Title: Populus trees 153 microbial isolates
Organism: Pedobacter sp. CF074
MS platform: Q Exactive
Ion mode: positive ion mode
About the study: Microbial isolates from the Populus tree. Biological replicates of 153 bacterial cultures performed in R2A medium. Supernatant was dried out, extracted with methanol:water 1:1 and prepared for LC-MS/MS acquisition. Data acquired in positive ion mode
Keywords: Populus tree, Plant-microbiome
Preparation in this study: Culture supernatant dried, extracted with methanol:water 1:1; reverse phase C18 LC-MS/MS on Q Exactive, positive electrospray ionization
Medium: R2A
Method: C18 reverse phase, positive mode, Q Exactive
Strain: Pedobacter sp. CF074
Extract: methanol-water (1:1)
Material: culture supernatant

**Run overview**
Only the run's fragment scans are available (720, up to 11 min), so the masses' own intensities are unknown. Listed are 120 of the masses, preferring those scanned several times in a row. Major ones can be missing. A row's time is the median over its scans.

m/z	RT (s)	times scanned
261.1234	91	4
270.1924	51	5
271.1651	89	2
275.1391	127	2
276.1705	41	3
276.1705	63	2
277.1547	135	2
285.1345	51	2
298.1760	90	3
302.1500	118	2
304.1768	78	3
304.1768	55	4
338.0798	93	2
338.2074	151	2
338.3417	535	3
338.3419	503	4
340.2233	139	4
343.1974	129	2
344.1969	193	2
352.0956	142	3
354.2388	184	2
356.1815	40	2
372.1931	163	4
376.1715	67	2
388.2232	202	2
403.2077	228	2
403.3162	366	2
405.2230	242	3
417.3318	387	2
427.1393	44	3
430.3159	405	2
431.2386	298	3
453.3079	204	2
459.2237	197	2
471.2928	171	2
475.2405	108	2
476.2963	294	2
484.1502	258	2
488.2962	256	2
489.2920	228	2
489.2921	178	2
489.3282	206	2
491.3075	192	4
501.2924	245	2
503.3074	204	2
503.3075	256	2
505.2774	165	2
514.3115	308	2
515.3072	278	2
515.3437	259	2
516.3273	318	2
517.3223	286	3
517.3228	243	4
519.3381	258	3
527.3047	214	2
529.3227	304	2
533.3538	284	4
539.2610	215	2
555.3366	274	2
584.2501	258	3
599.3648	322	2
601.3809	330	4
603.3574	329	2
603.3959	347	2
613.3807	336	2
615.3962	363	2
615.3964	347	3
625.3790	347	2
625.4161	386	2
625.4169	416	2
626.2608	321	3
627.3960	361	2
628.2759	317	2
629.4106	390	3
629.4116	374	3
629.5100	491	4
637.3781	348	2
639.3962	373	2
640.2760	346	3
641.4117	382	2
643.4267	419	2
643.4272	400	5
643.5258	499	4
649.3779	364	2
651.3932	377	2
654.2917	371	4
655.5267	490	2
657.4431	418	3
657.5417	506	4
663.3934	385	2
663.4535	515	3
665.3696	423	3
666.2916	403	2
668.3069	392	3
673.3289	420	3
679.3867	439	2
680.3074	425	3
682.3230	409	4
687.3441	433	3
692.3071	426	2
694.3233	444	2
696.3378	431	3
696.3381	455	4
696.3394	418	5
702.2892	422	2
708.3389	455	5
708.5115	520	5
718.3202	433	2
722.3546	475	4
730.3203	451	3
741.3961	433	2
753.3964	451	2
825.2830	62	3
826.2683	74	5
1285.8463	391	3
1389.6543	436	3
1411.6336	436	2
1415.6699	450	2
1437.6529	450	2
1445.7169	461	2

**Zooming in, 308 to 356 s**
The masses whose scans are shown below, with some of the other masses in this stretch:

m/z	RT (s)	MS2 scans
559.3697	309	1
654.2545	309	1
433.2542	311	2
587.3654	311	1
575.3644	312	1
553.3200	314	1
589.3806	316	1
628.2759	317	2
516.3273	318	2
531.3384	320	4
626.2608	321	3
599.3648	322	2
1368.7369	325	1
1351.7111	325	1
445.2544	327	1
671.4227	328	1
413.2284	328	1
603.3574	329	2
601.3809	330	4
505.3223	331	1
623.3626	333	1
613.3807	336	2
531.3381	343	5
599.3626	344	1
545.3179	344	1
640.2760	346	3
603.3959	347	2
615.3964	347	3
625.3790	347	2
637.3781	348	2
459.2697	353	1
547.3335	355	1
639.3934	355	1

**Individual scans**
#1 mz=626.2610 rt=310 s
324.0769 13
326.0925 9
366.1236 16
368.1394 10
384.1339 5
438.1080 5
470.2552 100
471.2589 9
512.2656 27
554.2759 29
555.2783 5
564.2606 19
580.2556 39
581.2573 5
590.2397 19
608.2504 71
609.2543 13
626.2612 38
Best ion formula, uncertain: C34H36N5O7+. (p = 0.56).
Assigned peaks:
m/z 626.2612 precursor
m/z 608.2504 C34H34N5O6+
m/z 590.2397 C34H32N5O5+
m/z 580.2556 C33H34N5O5+
m/z 564.2606 C33H34N5O4+
m/z 554.2759 C32H36N5O4+
m/z 512.2656 C30H34N5O3+
m/z 470.2552 C28H32N5O2+
m/z 438.1080 C25H16N3O5+
m/z 384.1339 C23H18N3O3+
m/z 368.1394 C23H18N3O2+
m/z 366.1236 C23H16N3O2+
m/z 326.0925 C20H12N3O2+

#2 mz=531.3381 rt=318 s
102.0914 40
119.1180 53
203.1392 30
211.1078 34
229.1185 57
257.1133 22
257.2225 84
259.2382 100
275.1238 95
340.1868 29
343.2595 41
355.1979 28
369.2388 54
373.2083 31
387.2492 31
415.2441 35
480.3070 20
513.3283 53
Likely formula C25H46N4O8 ([M+H]+, ion C25H47N4O8+). (p = 0.95). Likely class: Fatty Acyls.
Assigned peaks:
m/z 513.3283 C25H45N4O7+
m/z 415.2441 C20H35N2O7+
m/z 387.2492 C19H35N2O6+
m/z 373.2083 C16H29N4O6+
m/z 369.2388 C19H33N2O5+
m/z 355.1979 C16H27N4O5+
m/z 343.2595 C18H35N2O4+
m/z 340.1868 C16H26N3O5+
m/z 275.1238 C11H19N2O6+
m/z 259.2382 C14H31N2O2+
m/z 257.2225 C14H29N2O2+
m/z 257.1133 C11H17N2O5+
m/z 229.1185 C10H17N2O4+
m/z 211.1078 C10H15N2O3+
m/z 203.1392 C9H19N2O3+
m/z 119.1180 C5H15N2O+
m/z 102.0914 C5H12NO+

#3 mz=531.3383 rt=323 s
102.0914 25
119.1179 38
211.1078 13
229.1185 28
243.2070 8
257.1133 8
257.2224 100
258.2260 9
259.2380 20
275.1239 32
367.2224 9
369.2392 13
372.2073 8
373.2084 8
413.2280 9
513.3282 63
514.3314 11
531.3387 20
Likely formula C25H46N4O8 ([M+H]+, ion C25H47N4O8+). (p = 0.97).
Assigned peaks:
m/z 531.3387 precursor
m/z 513.3282 C25H45N4O7+
m/z 413.2280 C20H33N2O7+
m/z 373.2084 C16H29N4O6+
m/z 369.2392 C19H33N2O5+
m/z 367.2224 C19H31N2O5+
m/z 275.1239 C11H19N2O6+
m/z 259.2380 C14H31N2O2+
m/z 257.2224 C14H29N2O2+
m/z 257.1133 C11H17N2O5+
m/z 243.2070 C13H27N2O2+
m/z 229.1185 C10H17N2O4+
m/z 211.1078 C10H15N2O3+
m/z 119.1179 C5H15N2O+
m/z 102.0914 C5H12NO+

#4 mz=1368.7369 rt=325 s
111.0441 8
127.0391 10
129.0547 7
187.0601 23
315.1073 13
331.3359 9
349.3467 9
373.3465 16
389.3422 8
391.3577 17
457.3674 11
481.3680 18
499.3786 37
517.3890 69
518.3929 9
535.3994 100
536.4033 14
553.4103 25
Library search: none. No confident formula. By mass alone: 129.0547 C6H9O3+, 127.0391 C6H7O3+, 111.0441 C6H7O2+.

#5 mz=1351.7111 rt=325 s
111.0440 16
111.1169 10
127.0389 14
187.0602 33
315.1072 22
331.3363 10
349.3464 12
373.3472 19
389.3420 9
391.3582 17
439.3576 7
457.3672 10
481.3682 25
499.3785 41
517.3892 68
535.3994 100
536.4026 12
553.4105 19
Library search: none. No confident formula. By mass alone: 127.0389 C6H7O3+, 111.1169 C8H15+, 111.0440 C6H7O2+.

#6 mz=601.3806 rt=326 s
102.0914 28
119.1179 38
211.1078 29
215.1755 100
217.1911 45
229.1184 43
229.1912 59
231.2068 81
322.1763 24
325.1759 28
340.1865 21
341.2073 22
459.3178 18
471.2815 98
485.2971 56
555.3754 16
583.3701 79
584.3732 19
Best formula C29H52N4O9 as [M+H]+; not identified further.
Assigned peaks:
m/z 583.3701 C29H51N4O8+
m/z 555.3754 C28H51N4O7+
m/z 485.2971 C23H41N4O7+
m/z 471.2815 C22H39N4O7+
m/z 459.3178 C22H43N4O6+
m/z 341.2073 C17H29N2O5+
m/z 340.1865 C16H26N3O5+
m/z 325.1759 C16H25N2O5+
m/z 322.1763 C16H24N3O4+
m/z 231.2068 C12H27N2O2+
m/z 229.1912 C12H25N2O2+
m/z 229.1184 C10H17N2O4+
m/z 217.1911 C11H25N2O2+
m/z 215.1755 C11H23N2O2+
m/z 211.1078 C10H15N2O3+
m/z 119.1179 C5H15N2O+
m/z 102.0914 C5H12NO+

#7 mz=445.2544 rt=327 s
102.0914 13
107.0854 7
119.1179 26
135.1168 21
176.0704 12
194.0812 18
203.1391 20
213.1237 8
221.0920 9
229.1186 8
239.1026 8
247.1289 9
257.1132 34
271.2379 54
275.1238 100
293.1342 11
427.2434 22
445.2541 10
Likely formula C21H36N2O8 ([M+H]+, ion C21H37N2O8+). (p = 0.95).
Assigned peaks:
m/z 445.2541 precursor
m/z 427.2434 C21H35N2O7+
m/z 293.1342 C11H21N2O7+
m/z 275.1238 C11H19N2O6+
m/z 271.2379 C15H31N2O2+
m/z 257.1132 C11H17N2O5+
m/z 247.1289 C10H19N2O5+
m/z 239.1026 C11H15N2O4+
m/z 229.1186 C10H17N2O4+
m/z 221.0920 C11H13N2O3+
m/z 213.1237 C10H17N2O3+
m/z 203.1391 C9H19N2O3+
m/z 194.0812 C10H12NO3+
m/z 176.0704 C10H10NO2+
m/z 135.1168 C10H15+
m/z 119.1179 C5H15N2O+
m/z 107.0854 C8H11+
m/z 102.0914 C5H12NO+

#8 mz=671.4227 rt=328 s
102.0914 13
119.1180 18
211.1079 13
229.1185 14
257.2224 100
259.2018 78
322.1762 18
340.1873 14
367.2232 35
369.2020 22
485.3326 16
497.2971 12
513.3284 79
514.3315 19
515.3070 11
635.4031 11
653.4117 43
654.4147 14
Best ion formula, uncertain: C33H59N4O10+. (p = 0.53).
Assigned peaks:
m/z 653.4117 C33H57N4O9+
m/z 635.4031 C33H55N4O8+
m/z 515.3070 C24H43N4O8+
m/z 513.3284 C25H45N4O7+
m/z 497.2971 C24H41N4O7+
m/z 369.2020 C18H29N2O6+
m/z 367.2232 C19H31N2O5+
m/z 340.1873 C16H26N3O5+
m/z 322.1762 C16H24N3O4+
m/z 259.2018 C13H27N2O3+
m/z 257.2224 C14H29N2O2+
m/z 229.1185 C10H17N2O4+
m/z 211.1079 C10H15N2O3+
m/z 119.1180 C5H15N2O+
m/z 102.0914 C5H12NO+

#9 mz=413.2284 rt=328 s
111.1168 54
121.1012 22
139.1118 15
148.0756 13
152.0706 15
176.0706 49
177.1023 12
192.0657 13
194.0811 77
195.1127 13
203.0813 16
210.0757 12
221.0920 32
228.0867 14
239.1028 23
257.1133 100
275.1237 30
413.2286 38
Likely formula C20H32N2O7 ([M+H]+, ion C20H33N2O7+). (p = 0.84).
Assigned peaks:
m/z 413.2286 precursor
m/z 275.1237 C11H19N2O6+
m/z 257.1133 C11H17N2O5+
m/z 239.1028 C11H15N2O4+
m/z 228.0867 C10H14NO5+
m/z 221.0920 C11H13N2O3+
m/z 210.0757 C10H12NO4+
m/z 203.0813 C11H11N2O2+
m/z 195.1127 C10H15N2O2+
m/z 194.0811 C10H12NO3+
m/z 192.0657 C10H10NO3+
m/z 177.1023 C10H13N2O+
m/z 176.0706 C10H10NO2+
m/z 152.0706 C8H10NO2+
m/z 148.0756 C9H10NO+
m/z 139.1118 C9H15O+
m/z 121.1012 C9H13+
m/z 111.1168 C8H15+

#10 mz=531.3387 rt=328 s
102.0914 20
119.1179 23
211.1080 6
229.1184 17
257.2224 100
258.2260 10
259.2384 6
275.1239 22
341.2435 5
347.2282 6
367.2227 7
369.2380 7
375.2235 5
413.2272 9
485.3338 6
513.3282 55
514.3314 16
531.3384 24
Likely formula C25H46N4O8 ([M+H]+, ion C25H47N4O8+). (p = 0.99).
Assigned peaks:
m/z 531.3384 precursor
m/z 513.3282 C25H45N4O7+
m/z 485.3338 C24H45N4O6+
m/z 413.2272 C20H33N2O7+
m/z 375.2235 C16H31N4O6+
m/z 369.2380 C19H33N2O5+
m/z 367.2227 C19H31N2O5+
m/z 347.2282 C15H31N4O5+
m/z 341.2435 C18H33N2O4+
m/z 275.1239 C11H19N2O6+
m/z 259.2384 C14H31N2O2+
m/z 257.2224 C14H29N2O2+
m/z 229.1184 C10H17N2O4+
m/z 211.1080 C10H15N2O3+
m/z 119.1179 C5H15N2O+
m/z 102.0914 C5H12NO+

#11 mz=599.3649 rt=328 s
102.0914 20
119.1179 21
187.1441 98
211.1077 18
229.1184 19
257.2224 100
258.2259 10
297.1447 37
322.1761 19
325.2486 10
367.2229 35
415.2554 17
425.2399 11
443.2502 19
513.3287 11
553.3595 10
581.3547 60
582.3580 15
Likely formula C29H50N4O9 ([M+H]+, ion C29H51N4O9+). (p = 0.95).
Assigned peaks:
m/z 581.3547 C29H49N4O8+
m/z 553.3595 C28H49N4O7+
m/z 513.3287 C25H45N4O7+
m/z 443.2502 C20H35N4O7+
m/z 425.2399 C20H33N4O6+
m/z 415.2554 C19H35N4O6+
m/z 367.2229 C19H31N2O5+
m/z 325.2486 C18H33N2O3+
m/z 322.1761 C16H24N3O4+
m/z 297.1447 C14H21N2O5+
m/z 257.2224 C14H29N2O2+
m/z 229.1184 C10H17N2O4+
m/z 211.1077 C10H15N2O3+
m/z 187.1441 C9H19N2O2+
m/z 119.1179 C5H15N2O+
m/z 102.0914 C5H12NO+

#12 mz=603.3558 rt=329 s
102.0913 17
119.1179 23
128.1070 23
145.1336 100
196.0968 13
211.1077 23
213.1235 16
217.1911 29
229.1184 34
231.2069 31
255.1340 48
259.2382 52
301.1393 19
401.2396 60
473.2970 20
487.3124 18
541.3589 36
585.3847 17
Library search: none. No confident formula. By mass alone: 145.1336 C7H17N2O+, 128.1070 C7H14NO+, 119.1179 C5H15N2O+, 102.0913 C5H12NO+.

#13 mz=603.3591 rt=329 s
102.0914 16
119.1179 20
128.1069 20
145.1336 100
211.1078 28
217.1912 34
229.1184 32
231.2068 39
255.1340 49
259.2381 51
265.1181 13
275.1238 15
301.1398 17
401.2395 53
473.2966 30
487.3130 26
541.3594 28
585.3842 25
Best ion formula, uncertain: C28H51N4O10+. A better scan would help confirm this. (p = 0.57).
Assigned peaks:
m/z 541.3594 C27H49N4O7+
m/z 487.3130 C23H43N4O7+
m/z 473.2966 C22H41N4O7+
m/z 301.1398 C13H21N2O6+
m/z 275.1238 C11H19N2O6+
m/z 265.1181 C13H17N2O4+
m/z 259.2381 C14H31N2O2+
m/z 255.1340 C12H19N2O4+
m/z 231.2068 C12H27N2O2+
m/z 229.1184 C10H17N2O4+
m/z 217.1912 C11H25N2O2+
m/z 211.1078 C10H15N2O3+
m/z 145.1336 C7H17N2O+
m/z 128.1069 C7H14NO+
m/z 119.1179 C5H15N2O+
m/z 102.0914 C5H12NO+

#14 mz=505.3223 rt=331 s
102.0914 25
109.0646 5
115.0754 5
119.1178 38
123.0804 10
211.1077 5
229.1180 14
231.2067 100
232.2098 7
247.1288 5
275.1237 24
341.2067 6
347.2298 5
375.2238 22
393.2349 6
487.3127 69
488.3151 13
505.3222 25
Likely formula C23H44N4O8 ([M+H]+, ion C23H45N4O8+). (p = 0.99).
Assigned peaks:
m/z 505.3222 precursor
m/z 487.3127 C23H43N4O7+
m/z 393.2349 C16H33N4O7+
m/z 375.2238 C16H31N4O6+
m/z 347.2298 C15H31N4O5+
m/z 341.2067 C17H29N2O5+
m/z 275.1237 C11H19N2O6+
m/z 247.1288 C10H19N2O5+
m/z 231.2067 C12H27N2O2+
m/z 229.1180 C10H17N2O4+
m/z 211.1077 C10H15N2O3+
m/z 123.0804 C8H11O+
m/z 119.1178 C5H15N2O+
m/z 115.0754 C6H11O2+
m/z 109.0646 C7H9O+
m/z 102.0914 C5H12NO+

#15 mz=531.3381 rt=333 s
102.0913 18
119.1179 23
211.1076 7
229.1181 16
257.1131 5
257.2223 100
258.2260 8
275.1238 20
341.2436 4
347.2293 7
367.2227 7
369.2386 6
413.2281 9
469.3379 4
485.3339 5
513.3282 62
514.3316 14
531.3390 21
Likely formula C25H46N4O8 ([M+H]+, ion C25H47N4O8+). (p = 0.99).
Assigned peaks:
m/z 531.3390 precursor
m/z 513.3282 C25H45N4O7+
m/z 485.3339 C24H45N4O6+
m/z 469.3379 C24H45N4O5+
m/z 413.2281 C20H33N2O7+
m/z 369.2386 C19H33N2O5+
m/z 367.2227 C19H31N2O5+
m/z 347.2293 C15H31N4O5+
m/z 275.1238 C11H19N2O6+
m/z 257.2223 C14H29N2O2+
m/z 257.1131 C11H17N2O5+
m/z 229.1181 C10H17N2O4+
m/z 211.1076 C10H15N2O3+
m/z 119.1179 C5H15N2O+
m/z 102.0913 C5H12NO+

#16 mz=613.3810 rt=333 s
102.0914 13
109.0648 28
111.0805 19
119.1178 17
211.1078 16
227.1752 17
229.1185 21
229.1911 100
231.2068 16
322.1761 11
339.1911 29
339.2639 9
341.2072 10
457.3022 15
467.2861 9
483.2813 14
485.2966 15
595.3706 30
Likely formula C30H52N4O9 ([M+H]+, ion C30H53N4O9+). (p = 0.97). Likely class: Fatty Acyls.
Assigned peaks:
m/z 595.3706 C30H51N4O8+
m/z 485.2966 C23H41N4O7+
m/z 483.2813 C23H39N4O7+
m/z 467.2861 C23H39N4O6+
m/z 457.3022 C22H41N4O6+
m/z 341.2072 C17H29N2O5+
m/z 339.2639 C19H35N2O3+
m/z 339.1911 C17H27N2O5+
m/z 322.1761 C16H24N3O4+
m/z 231.2068 C12H27N2O2+
m/z 229.1911 C12H25N2O2+
m/z 229.1185 C10H17N2O4+
m/z 227.1752 C12H23N2O2+
m/z 211.1078 C10H15N2O3+
m/z 119.1178 C5H15N2O+
m/z 111.0805 C7H11O+
m/z 109.0648 C7H9O+
m/z 102.0914 C5H12NO+

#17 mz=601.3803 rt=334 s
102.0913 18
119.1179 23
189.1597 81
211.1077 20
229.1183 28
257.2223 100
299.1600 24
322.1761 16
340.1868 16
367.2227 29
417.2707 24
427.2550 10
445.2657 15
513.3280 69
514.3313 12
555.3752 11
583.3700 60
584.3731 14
Best ion formula, uncertain: C29H53N4O9+. (p = 0.56).
Assigned peaks:
m/z 583.3700 C29H51N4O8+
m/z 555.3752 C28H51N4O7+
m/z 513.3280 C25H45N4O7+
m/z 445.2657 C20H37N4O7+
m/z 427.2550 C20H35N4O6+
m/z 417.2707 C19H37N4O6+
m/z 367.2227 C19H31N2O5+
m/z 340.1868 C16H26N3O5+
m/z 322.1761 C16H24N3O4+
m/z 299.1600 C14H23N2O5+
m/z 257.2223 C14H29N2O2+
m/z 229.1183 C10H17N2O4+
m/z 211.1077 C10H15N2O3+
m/z 189.1597 C9H21N2O2+
m/z 119.1179 C5H15N2O+
m/z 102.0913 C5H12NO+

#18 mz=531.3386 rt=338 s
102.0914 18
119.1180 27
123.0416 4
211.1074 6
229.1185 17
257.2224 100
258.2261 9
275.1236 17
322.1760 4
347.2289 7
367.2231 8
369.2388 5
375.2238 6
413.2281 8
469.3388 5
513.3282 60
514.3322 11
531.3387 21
Likely formula C25H46N4O8 ([M+H]+, ion C25H47N4O8+). (p = 0.99).
Assigned peaks:
m/z 531.3387 precursor
m/z 513.3282 C25H45N4O7+
m/z 469.3388 C24H45N4O5+
m/z 413.2281 C20H33N2O7+
m/z 375.2238 C16H31N4O6+
m/z 369.2388 C19H33N2O5+
m/z 367.2231 C19H31N2O5+
m/z 347.2289 C15H31N4O5+
m/z 275.1236 C11H19N2O6+
m/z 257.2224 C14H29N2O2+
m/z 229.1185 C10H17N2O4+
m/z 211.1074 C10H15N2O3+
m/z 119.1180 C5H15N2O+
m/z 102.0914 C5H12NO+

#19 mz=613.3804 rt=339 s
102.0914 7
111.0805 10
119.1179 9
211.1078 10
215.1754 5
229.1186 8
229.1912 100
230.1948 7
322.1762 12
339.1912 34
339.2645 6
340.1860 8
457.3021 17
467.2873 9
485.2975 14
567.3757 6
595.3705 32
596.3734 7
Likely formula C30H52N4O9 ([M+H]+, ion C30H53N4O9+). (p = 0.99). Likely class: Fatty Acyls.
Assigned peaks:
m/z 595.3705 C30H51N4O8+
m/z 567.3757 C29H51N4O7+
m/z 485.2975 C23H41N4O7+
m/z 467.2873 C23H39N4O6+
m/z 457.3021 C22H41N4O6+
m/z 340.1860 C16H26N3O5+
m/z 339.2645 C19H35N2O3+
m/z 339.1912 C17H27N2O5+
m/z 322.1762 C16H24N3O4+
m/z 229.1912 C12H25N2O2+
m/z 229.1186 C10H17N2O4+
m/z 215.1754 C11H23N2O2+
m/z 211.1078 C10H15N2O3+
m/z 119.1179 C5H15N2O+
m/z 111.0805 C7H11O+
m/z 102.0914 C5H12NO+

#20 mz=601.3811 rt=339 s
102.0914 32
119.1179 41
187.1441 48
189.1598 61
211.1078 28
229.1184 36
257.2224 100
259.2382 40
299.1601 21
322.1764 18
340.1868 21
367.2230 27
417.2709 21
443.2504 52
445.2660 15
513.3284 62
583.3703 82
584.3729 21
Best ion formula, uncertain: C29H53N4O9+. (p = 0.56).
Assigned peaks:
m/z 583.3703 C29H51N4O8+
m/z 513.3284 C25H45N4O7+
m/z 445.2660 C20H37N4O7+
m/z 443.2504 C20H35N4O7+
m/z 417.2709 C19H37N4O6+
m/z 367.2230 C19H31N2O5+
m/z 340.1868 C16H26N3O5+
m/z 322.1764 C16H24N3O4+
m/z 299.1601 C14H23N2O5+
m/z 259.2382 C14H31N2O2+
m/z 257.2224 C14H29N2O2+
m/z 229.1184 C10H17N2O4+
m/z 211.1078 C10H15N2O3+
m/z 189.1598 C9H21N2O2+
m/z 187.1441 C9H19N2O2+
m/z 119.1179 C5H15N2O+
m/z 102.0914 C5H12NO+

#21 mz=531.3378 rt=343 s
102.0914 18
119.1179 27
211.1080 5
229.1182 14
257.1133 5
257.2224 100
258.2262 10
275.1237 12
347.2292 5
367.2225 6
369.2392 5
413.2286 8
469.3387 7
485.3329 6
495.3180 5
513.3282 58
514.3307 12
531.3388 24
Likely formula C25H46N4O8 ([M+H]+, ion C25H47N4O8+). (p = 0.99).
Assigned peaks:
m/z 531.3388 precursor
m/z 513.3282 C25H45N4O7+
m/z 495.3180 C25H43N4O6+
m/z 485.3329 C24H45N4O6+
m/z 469.3387 C24H45N4O5+
m/z 413.2286 C20H33N2O7+
m/z 369.2392 C19H33N2O5+
m/z 367.2225 C19H31N2O5+
m/z 347.2292 C15H31N4O5+
m/z 275.1237 C11H19N2O6+
m/z 257.2224 C14H29N2O2+
m/z 257.1133 C11H17N2O5+
m/z 229.1182 C10H17N2O4+
m/z 211.1080 C10H15N2O3+
m/z 119.1179 C5H15N2O+
m/z 102.0914 C5H12NO+

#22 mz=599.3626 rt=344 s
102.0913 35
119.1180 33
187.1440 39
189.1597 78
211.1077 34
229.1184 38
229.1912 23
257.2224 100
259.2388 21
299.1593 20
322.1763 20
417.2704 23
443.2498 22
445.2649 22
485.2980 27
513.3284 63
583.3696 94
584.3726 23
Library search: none. No confident formula. By mass alone: 119.1180 C5H15N2O+, 102.0913 C5H12NO+.

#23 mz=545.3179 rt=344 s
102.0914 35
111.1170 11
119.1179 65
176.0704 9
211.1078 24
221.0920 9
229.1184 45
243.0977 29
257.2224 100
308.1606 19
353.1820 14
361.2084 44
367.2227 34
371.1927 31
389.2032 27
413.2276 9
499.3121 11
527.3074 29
Likely formula C25H44N4O9 ([M+H]+, ion C25H45N4O9+). (p = 0.99).
Assigned peaks:
m/z 527.3074 C25H43N4O8+
m/z 499.3121 C24H43N4O7+
m/z 413.2276 C20H33N2O7+
m/z 389.2032 C16H29N4O7+
m/z 371.1927 C16H27N4O6+
m/z 367.2227 C19H31N2O5+
m/z 361.2084 C15H29N4O6+
m/z 308.1606 C15H22N3O4+
m/z 257.2224 C14H29N2O2+
m/z 243.0977 C10H15N2O5+
m/z 229.1184 C10H17N2O4+
m/z 221.0920 C11H13N2O3+
m/z 211.1078 C10H15N2O3+
m/z 176.0704 C10H10NO2+
m/z 119.1179 C5H15N2O+
m/z 111.1170 C8H15+
m/z 102.0914 C5H12NO+

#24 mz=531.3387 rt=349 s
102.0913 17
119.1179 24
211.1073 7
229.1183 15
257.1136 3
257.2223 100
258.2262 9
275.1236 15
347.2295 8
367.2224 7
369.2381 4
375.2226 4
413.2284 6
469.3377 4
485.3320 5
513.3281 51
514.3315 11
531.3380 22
Likely formula C25H46N4O8 ([M+H]+, ion C25H47N4O8+). (p = 0.99). Likely class: Fatty Acyls.
Assigned peaks:
m/z 531.3380 precursor
m/z 513.3281 C25H45N4O7+
m/z 485.3320 C24H45N4O6+
m/z 413.2284 C20H33N2O7+
m/z 375.2226 C16H31N4O6+
m/z 369.2381 C19H33N2O5+
m/z 367.2224 C19H31N2O5+
m/z 347.2295 C15H31N4O5+
m/z 275.1236 C11H19N2O6+
m/z 257.2223 C14H29N2O2+
m/z 229.1183 C10H17N2O4+
m/z 211.1073 C10H15N2O3+
m/z 119.1179 C5H15N2O+
m/z 102.0913 C5H12NO+

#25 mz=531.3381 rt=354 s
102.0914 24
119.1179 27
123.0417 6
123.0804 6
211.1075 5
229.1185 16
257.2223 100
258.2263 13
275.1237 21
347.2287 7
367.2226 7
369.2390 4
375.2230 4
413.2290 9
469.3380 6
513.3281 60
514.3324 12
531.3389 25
Likely formula C25H46N4O8 ([M+H]+, ion C25H47N4O8+). (p = 0.99).
Assigned peaks:
m/z 531.3389 precursor
m/z 513.3281 C25H45N4O7+
m/z 469.3380 C24H45N4O5+
m/z 413.2290 C20H33N2O7+
m/z 369.2390 C19H33N2O5+
m/z 367.2226 C19H31N2O5+
m/z 347.2287 C15H31N4O5+
m/z 275.1237 C11H19N2O6+
m/z 257.2223 C14H29N2O2+
m/z 229.1185 C10H17N2O4+
m/z 211.1075 C10H15N2O3+
m/z 123.0804 C8H11O+
m/z 119.1179 C5H15N2O+
m/z 102.0914 C5H12NO+

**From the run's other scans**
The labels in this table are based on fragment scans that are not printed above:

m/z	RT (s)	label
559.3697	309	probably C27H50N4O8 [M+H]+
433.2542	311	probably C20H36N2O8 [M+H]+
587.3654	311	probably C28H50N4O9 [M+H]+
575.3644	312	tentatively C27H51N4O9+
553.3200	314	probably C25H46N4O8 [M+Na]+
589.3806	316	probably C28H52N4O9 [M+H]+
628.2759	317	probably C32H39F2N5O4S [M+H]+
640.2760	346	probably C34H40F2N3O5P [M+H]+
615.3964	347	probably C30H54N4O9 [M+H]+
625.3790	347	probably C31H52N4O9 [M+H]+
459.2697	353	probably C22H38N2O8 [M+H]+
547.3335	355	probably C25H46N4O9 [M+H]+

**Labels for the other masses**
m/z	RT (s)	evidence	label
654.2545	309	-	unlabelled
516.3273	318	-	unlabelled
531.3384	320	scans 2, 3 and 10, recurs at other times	probably C25H46N4O8 [M+H]+ (perhaps background, or a peak's tail)
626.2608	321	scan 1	tentatively C34H36N5O7+
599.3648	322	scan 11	probably C29H50N4O9 [M+H]+
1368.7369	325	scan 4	unlabelled
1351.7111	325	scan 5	unlabelled
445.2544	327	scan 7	probably C21H36N2O8 [M+H]+
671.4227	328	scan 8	tentatively C33H59N4O10+
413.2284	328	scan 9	probably C20H32N2O7 [M+H]+
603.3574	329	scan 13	tentatively C28H51N4O10+
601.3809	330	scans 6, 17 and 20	probably C29H52N4O9 [M+H]+
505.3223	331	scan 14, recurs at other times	probably C23H44N4O8 [M+H]+ (perhaps background, or a peak's tail)
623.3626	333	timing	probably [M+Na]+ of the molecule that gives 601.3809 (C29H52N4O9)
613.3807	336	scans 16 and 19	probably C30H52N4O9 [M+H]+
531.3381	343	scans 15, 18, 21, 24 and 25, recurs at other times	probably C25H46N4O8 [M+H]+ (perhaps background, or a peak's tail)
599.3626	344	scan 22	unlabelled
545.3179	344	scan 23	probably C25H44N4O9 [M+H]+
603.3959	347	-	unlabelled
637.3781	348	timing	probably [M+Na]+ of the molecule that gives 615.3964 (C30H54N4O9)
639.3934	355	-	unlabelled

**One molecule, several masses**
- At 330 s, 2 masses probably come from one molecule, C29H52N4O9: 601.3809 [M+H]+ and 623.3626 [M+Na]+.
- At 347 s, 2 masses probably come from one molecule, C30H54N4O9: 615.3964 [M+H]+ and 637.3781 [M+Na]+.